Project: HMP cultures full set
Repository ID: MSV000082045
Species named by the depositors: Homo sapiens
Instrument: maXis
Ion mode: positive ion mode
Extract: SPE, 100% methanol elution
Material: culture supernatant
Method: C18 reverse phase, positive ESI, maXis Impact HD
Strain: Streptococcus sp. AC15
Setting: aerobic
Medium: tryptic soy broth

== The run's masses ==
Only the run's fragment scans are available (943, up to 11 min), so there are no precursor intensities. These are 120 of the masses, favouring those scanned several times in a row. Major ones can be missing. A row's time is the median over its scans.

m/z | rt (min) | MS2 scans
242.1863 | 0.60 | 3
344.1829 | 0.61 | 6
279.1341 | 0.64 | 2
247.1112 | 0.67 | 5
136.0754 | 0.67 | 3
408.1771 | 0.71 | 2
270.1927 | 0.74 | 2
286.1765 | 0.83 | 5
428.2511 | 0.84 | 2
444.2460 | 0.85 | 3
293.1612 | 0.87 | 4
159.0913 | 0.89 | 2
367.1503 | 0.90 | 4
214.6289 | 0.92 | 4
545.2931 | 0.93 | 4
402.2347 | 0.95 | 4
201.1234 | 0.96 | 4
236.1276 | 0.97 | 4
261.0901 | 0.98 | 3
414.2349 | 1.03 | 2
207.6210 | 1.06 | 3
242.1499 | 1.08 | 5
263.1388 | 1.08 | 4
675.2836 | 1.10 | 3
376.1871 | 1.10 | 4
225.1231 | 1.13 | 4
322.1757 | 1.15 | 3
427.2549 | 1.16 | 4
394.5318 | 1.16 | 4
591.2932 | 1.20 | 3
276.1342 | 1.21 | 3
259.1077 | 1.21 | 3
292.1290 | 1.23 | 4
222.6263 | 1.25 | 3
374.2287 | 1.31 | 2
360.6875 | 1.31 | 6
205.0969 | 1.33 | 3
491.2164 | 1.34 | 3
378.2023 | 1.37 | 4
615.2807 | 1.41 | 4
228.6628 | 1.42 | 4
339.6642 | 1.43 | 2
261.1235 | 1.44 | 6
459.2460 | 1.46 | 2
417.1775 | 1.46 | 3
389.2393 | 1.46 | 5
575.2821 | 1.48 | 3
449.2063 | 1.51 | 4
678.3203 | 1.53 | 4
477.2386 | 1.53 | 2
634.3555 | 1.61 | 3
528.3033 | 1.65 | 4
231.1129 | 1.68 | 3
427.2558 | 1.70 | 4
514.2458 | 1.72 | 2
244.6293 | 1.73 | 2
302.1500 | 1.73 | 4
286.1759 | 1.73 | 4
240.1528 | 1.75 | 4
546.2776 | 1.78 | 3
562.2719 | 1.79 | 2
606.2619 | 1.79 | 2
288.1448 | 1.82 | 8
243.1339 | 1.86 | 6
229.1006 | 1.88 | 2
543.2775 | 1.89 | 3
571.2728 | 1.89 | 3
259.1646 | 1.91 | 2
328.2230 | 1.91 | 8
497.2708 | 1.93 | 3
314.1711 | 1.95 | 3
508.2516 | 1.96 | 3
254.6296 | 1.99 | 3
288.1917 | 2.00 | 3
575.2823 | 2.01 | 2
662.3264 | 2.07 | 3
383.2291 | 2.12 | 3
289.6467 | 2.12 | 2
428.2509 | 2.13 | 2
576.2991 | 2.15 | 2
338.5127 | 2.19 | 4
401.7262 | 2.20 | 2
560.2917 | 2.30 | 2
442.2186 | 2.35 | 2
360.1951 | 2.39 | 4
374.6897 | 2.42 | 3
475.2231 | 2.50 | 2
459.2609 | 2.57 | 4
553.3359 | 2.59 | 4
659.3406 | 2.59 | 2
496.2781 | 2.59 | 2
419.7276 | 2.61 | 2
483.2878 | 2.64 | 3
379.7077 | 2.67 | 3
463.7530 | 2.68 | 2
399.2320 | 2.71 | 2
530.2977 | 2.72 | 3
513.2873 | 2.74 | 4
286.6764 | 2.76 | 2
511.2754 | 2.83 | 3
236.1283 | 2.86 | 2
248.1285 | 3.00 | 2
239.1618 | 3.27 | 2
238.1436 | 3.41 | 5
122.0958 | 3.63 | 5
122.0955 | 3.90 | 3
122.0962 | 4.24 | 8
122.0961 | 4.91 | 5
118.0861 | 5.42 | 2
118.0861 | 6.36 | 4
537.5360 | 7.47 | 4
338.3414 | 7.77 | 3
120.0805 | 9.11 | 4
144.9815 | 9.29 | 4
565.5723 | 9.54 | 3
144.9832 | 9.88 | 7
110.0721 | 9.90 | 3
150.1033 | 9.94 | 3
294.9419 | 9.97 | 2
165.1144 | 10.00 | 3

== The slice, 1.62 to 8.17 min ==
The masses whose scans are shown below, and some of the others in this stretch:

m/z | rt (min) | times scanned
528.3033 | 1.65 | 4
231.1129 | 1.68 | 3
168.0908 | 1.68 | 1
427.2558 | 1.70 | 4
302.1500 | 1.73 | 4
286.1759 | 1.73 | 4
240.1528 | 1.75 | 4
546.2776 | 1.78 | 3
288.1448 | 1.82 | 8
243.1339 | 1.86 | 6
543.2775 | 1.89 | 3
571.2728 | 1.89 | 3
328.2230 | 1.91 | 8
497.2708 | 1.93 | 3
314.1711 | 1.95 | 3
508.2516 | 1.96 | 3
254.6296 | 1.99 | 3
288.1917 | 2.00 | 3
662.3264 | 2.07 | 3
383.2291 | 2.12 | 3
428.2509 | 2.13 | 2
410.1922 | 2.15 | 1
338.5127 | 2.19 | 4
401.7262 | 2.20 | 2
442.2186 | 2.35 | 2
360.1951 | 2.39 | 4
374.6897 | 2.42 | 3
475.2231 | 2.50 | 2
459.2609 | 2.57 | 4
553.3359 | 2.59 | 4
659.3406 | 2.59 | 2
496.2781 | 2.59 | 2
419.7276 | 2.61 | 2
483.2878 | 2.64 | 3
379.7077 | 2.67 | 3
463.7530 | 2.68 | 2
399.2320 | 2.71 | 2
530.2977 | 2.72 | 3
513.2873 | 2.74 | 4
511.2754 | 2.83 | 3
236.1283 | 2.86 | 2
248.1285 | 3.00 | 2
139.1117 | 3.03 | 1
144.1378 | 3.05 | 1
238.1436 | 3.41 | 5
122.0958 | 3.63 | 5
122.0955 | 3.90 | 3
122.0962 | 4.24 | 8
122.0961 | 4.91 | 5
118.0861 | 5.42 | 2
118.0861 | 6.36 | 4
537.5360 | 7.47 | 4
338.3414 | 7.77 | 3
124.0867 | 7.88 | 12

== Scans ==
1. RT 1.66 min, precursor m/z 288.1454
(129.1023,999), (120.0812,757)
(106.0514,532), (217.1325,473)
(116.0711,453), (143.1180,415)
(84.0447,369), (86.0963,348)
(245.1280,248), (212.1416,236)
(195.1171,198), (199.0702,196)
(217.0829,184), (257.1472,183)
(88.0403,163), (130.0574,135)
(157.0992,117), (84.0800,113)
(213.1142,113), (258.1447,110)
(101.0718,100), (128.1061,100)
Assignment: Mass differences fit C2H5NO2 to 213.1142. Small ions: 116.0711 C5H10NO2+, 101.0718 C4H9N2O+, 88.0403 C3H6NO2+, 86.0963 C5H12N+, 84.0800 C5H10N+, 84.0447 C4H6NO+. Ranked ion formulas (unconfirmed): C14H18N5O2+, score 0.36. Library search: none.

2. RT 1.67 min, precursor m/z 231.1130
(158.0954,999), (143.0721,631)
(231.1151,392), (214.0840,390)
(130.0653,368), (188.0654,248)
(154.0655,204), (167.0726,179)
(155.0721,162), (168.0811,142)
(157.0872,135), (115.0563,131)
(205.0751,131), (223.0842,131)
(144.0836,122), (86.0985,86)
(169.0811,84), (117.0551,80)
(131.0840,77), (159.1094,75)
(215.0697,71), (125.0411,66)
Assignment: [M+H]+ of C13H14N2O2; best candidate, uncertain: Tetrahydroharman-3-carboxylic acid, CC1NC(C(=O)O)Cc2c1[nH]c1ccccc21. Class: Harmala alkaloids.
Peak assignments: 130.0653 C9H8N+; 143.0721 C10H9N+•; 154.0655 C11H8N+; 155.0721 C11H9N+•; 157.0872 C11H11N+•; 158.0954 C11H12N+; 167.0726 C12H9N+•; 168.0811 C12H10N+; 231.1151 precursor
Structure candidates for C13H14N2O2 [M+H]+, most likely first: Tetrahydroharman-3-carboxylic acid, CC1NC(C(=O)O)Cc2c1[nH]c1ccccc21: 0.69; CC1c2c([nH]c3ccccc23)CNC1C(=O)O: 0.04; other: 0.27

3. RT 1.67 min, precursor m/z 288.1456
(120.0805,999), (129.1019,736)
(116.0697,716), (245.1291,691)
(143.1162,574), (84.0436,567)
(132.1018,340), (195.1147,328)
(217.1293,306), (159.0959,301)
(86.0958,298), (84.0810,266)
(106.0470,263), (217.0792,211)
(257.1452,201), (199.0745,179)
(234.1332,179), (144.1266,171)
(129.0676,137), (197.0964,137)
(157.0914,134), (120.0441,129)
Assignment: Small ions: 116.0697 C5H10NO2+, 86.0958 C5H12N+, 84.0810 C5H10N+. No confident formula. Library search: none.

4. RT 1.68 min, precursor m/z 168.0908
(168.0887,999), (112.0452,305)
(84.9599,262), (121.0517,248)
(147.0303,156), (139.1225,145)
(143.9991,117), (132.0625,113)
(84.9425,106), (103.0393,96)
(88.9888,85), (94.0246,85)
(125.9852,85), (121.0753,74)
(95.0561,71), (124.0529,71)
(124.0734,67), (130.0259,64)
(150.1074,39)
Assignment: No confident formula. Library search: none.

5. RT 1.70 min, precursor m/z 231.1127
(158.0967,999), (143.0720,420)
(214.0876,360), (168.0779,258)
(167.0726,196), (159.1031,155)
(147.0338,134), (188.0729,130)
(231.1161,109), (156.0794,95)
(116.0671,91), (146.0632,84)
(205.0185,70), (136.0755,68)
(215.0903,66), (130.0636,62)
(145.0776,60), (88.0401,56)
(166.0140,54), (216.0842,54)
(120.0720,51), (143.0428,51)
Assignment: [M+H]+ of C13H14N2O2; best candidate, uncertain: Tetrahydroharman-3-carboxylic acid, CC1NC(C(=O)O)Cc2c1[nH]c1ccccc21. Class: Harmala alkaloids. A better scan would help confirm this.
Peak assignments: 88.0401 C3H6NO2+; 136.0755 C8H10NO+; 143.0720 C10H9N+•; 156.0794 C11H10N+; 158.0967 C11H12N+; 159.1031 C11H13N+•; 167.0726 C12H9N+•
Structure candidates for C13H14N2O2 [M+H]+, most likely first: Tetrahydroharman-3-carboxylic acid, CC1NC(C(=O)O)Cc2c1[nH]c1ccccc21: 0.68; CC1c2c([nH]c3ccccc23)CNC1C(=O)O: 0.03; other: 0.29

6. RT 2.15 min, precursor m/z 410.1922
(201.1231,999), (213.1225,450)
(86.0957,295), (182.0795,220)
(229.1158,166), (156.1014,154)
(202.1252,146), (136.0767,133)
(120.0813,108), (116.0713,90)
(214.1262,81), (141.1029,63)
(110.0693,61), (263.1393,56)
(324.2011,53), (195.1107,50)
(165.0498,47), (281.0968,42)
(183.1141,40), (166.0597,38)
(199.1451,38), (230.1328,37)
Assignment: [M+H]+ of C19H27N3O7; a weak lead is Asp-Ile-Tyr, CCC(C)C(NC(=O)C(N)CC(=O)O)C(=O)NC(Cc1ccc(O)cc1)C(=O)O or something close to it. Class: Polypeptides.
Peak assignments: 86.0957 C5H12N+; 116.0713 C5H10NO2+; 136.0767 C8H10NO+; 141.1029 C7H13N2O+; 156.1014 C8H14NO2+; 165.0498 C4H9N2O5+; 182.0795 C9H12NO3+; 201.1231 C9H17N2O3+; 213.1225 C10H17N2O3+; 263.1393 C14H19N2O3+
Structure candidates for C19H27N3O7 [M+H]+, most likely first: Asp-Ile-Tyr, CCC(C)C(NC(=O)C(N)CC(=O)O)C(=O)NC(Cc1ccc(O)cc1)C(=O)O: 0.31; Asp-Leu-Tyr, CC(C)CC(NC(=O)C(N)CC(=O)O)C(=O)NC(Cc1ccc(O)cc1)C(=O)O: 0.08; other: 0.61

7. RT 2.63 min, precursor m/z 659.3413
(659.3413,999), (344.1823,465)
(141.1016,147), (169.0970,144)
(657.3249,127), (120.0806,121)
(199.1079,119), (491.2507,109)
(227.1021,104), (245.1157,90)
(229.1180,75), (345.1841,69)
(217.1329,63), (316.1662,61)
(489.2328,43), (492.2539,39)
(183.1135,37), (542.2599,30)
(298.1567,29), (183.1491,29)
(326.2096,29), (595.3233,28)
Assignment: Ion C32H47N6O9+, likely [M+H]+ of C32H46N6O9; structure open. Class: Carboxylic acids and derivatives.
Peak assignments: 141.1016 C7H13N2O+; 169.0970 C8H13N2O2+; 183.1135 C9H15N2O2+; 183.1491 C10H19N2O+; 199.1079 C9H15N2O3+; 217.1329 C13H17N2O+; 316.1662 C17H22N3O3+; 326.2096 C21H28NO2+; 542.2599 C27H36N5O7+; 595.3233 C31H43N6O6+; 659.3413 precursor
Structure candidates for C32H46N6O9 [M+H]+, most likely first: CC(N)C(=O)N1CCCC1C(=O)NC(Cc1ccccc1)C(=O)N1CCCC1C(=O)NC(CCC(=O)O)C(=O)NC(C(=O)O)C(C)C (in silico): 0.23; other: 0.77

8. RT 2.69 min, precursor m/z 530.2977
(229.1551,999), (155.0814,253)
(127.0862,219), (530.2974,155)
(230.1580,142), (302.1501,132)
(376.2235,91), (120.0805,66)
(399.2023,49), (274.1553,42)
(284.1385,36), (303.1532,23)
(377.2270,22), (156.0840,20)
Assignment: Ion C27H40N5O6+, likely [M+H]+ of C27H39N5O6; structure open. Class: Polypeptides.
Peak assignments: 127.0862 C6H11N2O+; 155.0814 C7H11N2O2+; 229.1551 C11H21N2O3+; 274.1553 C15H20N3O2+; 302.1501 C16H20N3O3+; 399.2023 C21H27N4O4+; 530.2974 precursor
Structure candidates for C27H39N5O6 [M+H]+, most likely first: CCC(C)C(NC(=O)C1CCCN1C(=O)C(Cc1ccccc1)NC(=O)C1CCCN1C(=O)CN)C(=O)O: 0.49; CC(C)CC(NC(=O)C1CCCN1C(=O)C(Cc1ccccc1)NC(=O)C1CCCN1C(=O)CN)C(=O)O: 0.21; other: 0.30

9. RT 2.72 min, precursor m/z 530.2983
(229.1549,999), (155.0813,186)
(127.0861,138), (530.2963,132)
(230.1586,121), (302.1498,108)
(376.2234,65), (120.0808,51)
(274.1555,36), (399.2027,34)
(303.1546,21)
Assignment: Ion C27H40N5O6+, likely [M+H]+ of C27H39N5O6; structure open. Class: Polypeptides.
Peak assignments: 127.0861 C6H11N2O+; 155.0813 C7H11N2O2+; 229.1549 C11H21N2O3+; 302.1498 C16H20N3O3+; 530.2963 precursor
Structure candidates for C27H39N5O6 [M+H]+, most likely first: CCC(C)C(NC(=O)C1CCCN1C(=O)C(Cc1ccccc1)NC(=O)C1CCCN1C(=O)CN)C(=O)O: 0.49; CC(C)CC(NC(=O)C1CCCN1C(=O)C(Cc1ccccc1)NC(=O)C1CCCN1C(=O)CN)C(=O)O: 0.21; other: 0.30

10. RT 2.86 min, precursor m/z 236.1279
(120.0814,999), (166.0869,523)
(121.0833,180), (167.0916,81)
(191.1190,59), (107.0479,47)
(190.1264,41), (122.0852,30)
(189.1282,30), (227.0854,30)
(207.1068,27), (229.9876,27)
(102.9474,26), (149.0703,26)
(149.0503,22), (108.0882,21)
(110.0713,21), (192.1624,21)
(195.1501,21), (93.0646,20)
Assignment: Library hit: Phe-C4:0; C13H17NO3; [M+H]+; CCCC(=O)NC(Cc1ccccc1)C(=O)O.
Peak assignments: 107.0479 C7H7O+; 166.0869 C9H12NO2+ (*NC(Cc1ccccc1)C(=O)O)

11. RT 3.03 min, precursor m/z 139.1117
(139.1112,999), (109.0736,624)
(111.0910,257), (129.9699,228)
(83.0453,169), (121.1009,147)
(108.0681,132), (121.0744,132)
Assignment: Ion C9H15O+, likely [M+H]+ of C9H14O; structure open.

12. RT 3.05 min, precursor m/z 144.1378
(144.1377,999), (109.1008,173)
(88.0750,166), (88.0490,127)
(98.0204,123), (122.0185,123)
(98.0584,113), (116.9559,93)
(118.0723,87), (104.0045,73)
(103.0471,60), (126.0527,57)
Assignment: Ion C8H18NO+, likely [M+H]+ of C8H17NO; structure open.

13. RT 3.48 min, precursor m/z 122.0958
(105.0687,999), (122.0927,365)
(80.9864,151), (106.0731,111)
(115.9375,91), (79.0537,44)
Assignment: The ion is C8H12N+.
Peak assignments: 79.0537 C6H7+; 105.0687 C8H9+

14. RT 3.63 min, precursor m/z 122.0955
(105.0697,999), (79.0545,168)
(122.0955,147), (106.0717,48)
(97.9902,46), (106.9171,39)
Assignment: The ion is C8H12N+. Class: Benzene and substituted derivatives.
Peak assignments: 79.0545 C6H7+; 105.0697 C8H9+; 122.0955 precursor

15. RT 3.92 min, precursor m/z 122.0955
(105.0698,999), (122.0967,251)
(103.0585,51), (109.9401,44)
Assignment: The ion is C8H12N+.
Peak assignments: 105.0698 C8H9+; 122.0967 precursor

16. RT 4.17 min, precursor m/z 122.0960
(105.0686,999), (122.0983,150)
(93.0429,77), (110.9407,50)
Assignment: The ion is C8H12N+.
Peak assignments: 105.0686 C8H9+

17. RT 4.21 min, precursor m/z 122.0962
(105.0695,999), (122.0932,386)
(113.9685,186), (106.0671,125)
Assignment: The ion is C8H12N+.
Peak assignments: 105.0695 C8H9+

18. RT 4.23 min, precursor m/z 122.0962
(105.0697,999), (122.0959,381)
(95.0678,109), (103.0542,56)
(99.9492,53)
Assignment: The ion is C8H12N+.
Peak assignments: 105.0697 C8H9+; 122.0959 precursor

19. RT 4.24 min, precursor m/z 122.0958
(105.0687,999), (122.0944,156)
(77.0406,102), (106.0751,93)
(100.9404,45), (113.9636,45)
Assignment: The ion is C8H12N+. Class: Benzene and substituted derivatives.
Peak assignments: 105.0687 C8H9+

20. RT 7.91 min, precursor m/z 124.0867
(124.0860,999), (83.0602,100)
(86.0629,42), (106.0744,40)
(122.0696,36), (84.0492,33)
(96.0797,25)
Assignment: The ion is C6H10N3+.

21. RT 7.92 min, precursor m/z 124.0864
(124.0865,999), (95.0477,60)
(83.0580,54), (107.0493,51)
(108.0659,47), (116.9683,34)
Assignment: The ion is C6H10N3+.

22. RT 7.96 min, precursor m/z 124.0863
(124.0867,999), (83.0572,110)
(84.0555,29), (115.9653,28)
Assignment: The ion is C6H10N3+. A better scan would help confirm this.

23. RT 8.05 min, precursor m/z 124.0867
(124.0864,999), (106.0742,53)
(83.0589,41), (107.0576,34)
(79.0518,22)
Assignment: Ion formula probably C6H10N3+. A better scan would help confirm this.

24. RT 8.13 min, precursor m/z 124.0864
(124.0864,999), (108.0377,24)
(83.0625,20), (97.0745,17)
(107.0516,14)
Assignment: Ion formula probably C6H10N3+.

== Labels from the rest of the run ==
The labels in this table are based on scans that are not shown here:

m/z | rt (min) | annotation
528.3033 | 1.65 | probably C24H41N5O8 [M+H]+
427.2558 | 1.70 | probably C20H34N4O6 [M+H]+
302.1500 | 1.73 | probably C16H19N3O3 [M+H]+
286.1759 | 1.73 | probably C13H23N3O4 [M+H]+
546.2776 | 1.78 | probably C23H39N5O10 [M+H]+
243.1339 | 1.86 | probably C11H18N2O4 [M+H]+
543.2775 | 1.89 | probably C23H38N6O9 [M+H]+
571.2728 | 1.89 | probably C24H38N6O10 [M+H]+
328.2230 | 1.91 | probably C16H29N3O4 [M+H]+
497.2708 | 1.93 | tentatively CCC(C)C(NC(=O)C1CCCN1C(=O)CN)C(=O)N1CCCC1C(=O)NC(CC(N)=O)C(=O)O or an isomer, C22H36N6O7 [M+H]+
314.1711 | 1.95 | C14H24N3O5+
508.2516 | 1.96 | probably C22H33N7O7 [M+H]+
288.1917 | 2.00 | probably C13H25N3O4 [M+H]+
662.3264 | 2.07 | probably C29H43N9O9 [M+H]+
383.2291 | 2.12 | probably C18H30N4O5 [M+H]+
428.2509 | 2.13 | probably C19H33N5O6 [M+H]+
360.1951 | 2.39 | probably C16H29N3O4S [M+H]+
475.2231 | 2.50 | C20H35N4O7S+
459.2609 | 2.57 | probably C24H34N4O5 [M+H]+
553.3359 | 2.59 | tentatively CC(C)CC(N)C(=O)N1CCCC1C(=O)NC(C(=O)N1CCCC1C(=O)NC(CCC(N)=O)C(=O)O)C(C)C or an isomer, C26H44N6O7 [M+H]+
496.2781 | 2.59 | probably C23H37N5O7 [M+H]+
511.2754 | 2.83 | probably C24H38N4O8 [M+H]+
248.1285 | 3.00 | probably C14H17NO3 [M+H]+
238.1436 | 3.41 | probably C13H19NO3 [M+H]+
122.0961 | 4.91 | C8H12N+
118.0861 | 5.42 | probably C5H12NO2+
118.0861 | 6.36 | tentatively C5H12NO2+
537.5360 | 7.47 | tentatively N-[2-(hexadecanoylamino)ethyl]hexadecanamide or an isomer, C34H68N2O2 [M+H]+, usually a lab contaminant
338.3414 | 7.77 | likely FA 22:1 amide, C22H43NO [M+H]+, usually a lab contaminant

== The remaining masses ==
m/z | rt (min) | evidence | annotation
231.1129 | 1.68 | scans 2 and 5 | tentatively Tetrahydroharman-3-carboxylic acid, C13H14N2O2 [M+H]+
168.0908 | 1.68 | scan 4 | not assigned
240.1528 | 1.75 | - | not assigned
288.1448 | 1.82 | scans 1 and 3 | not assigned
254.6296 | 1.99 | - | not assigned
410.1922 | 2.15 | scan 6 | tentatively Asp-Ile-Tyr or an isomer, C19H27N3O7 [M+H]+
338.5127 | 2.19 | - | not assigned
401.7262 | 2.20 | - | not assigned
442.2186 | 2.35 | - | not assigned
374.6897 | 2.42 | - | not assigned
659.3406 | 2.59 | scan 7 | probably C32H46N6O9 [M+H]+
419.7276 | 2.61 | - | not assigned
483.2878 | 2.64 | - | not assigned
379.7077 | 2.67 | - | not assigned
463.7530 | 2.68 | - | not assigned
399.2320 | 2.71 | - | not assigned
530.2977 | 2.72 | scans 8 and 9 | probably C27H39N5O6 [M+H]+
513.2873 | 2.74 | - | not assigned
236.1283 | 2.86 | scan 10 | putatively Phe-C4:0, C13H17NO3 [M+H]+
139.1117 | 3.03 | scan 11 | probably C9H14O [M+H]+
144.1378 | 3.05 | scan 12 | probably C8H17NO [M+H]+
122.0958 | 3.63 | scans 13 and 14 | C8H12N+
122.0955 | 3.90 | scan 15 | C8H12N+
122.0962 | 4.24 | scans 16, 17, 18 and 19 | C8H12N+
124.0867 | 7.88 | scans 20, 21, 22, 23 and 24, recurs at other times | probably C6H10N3+ (perhaps background, or a peak's tail)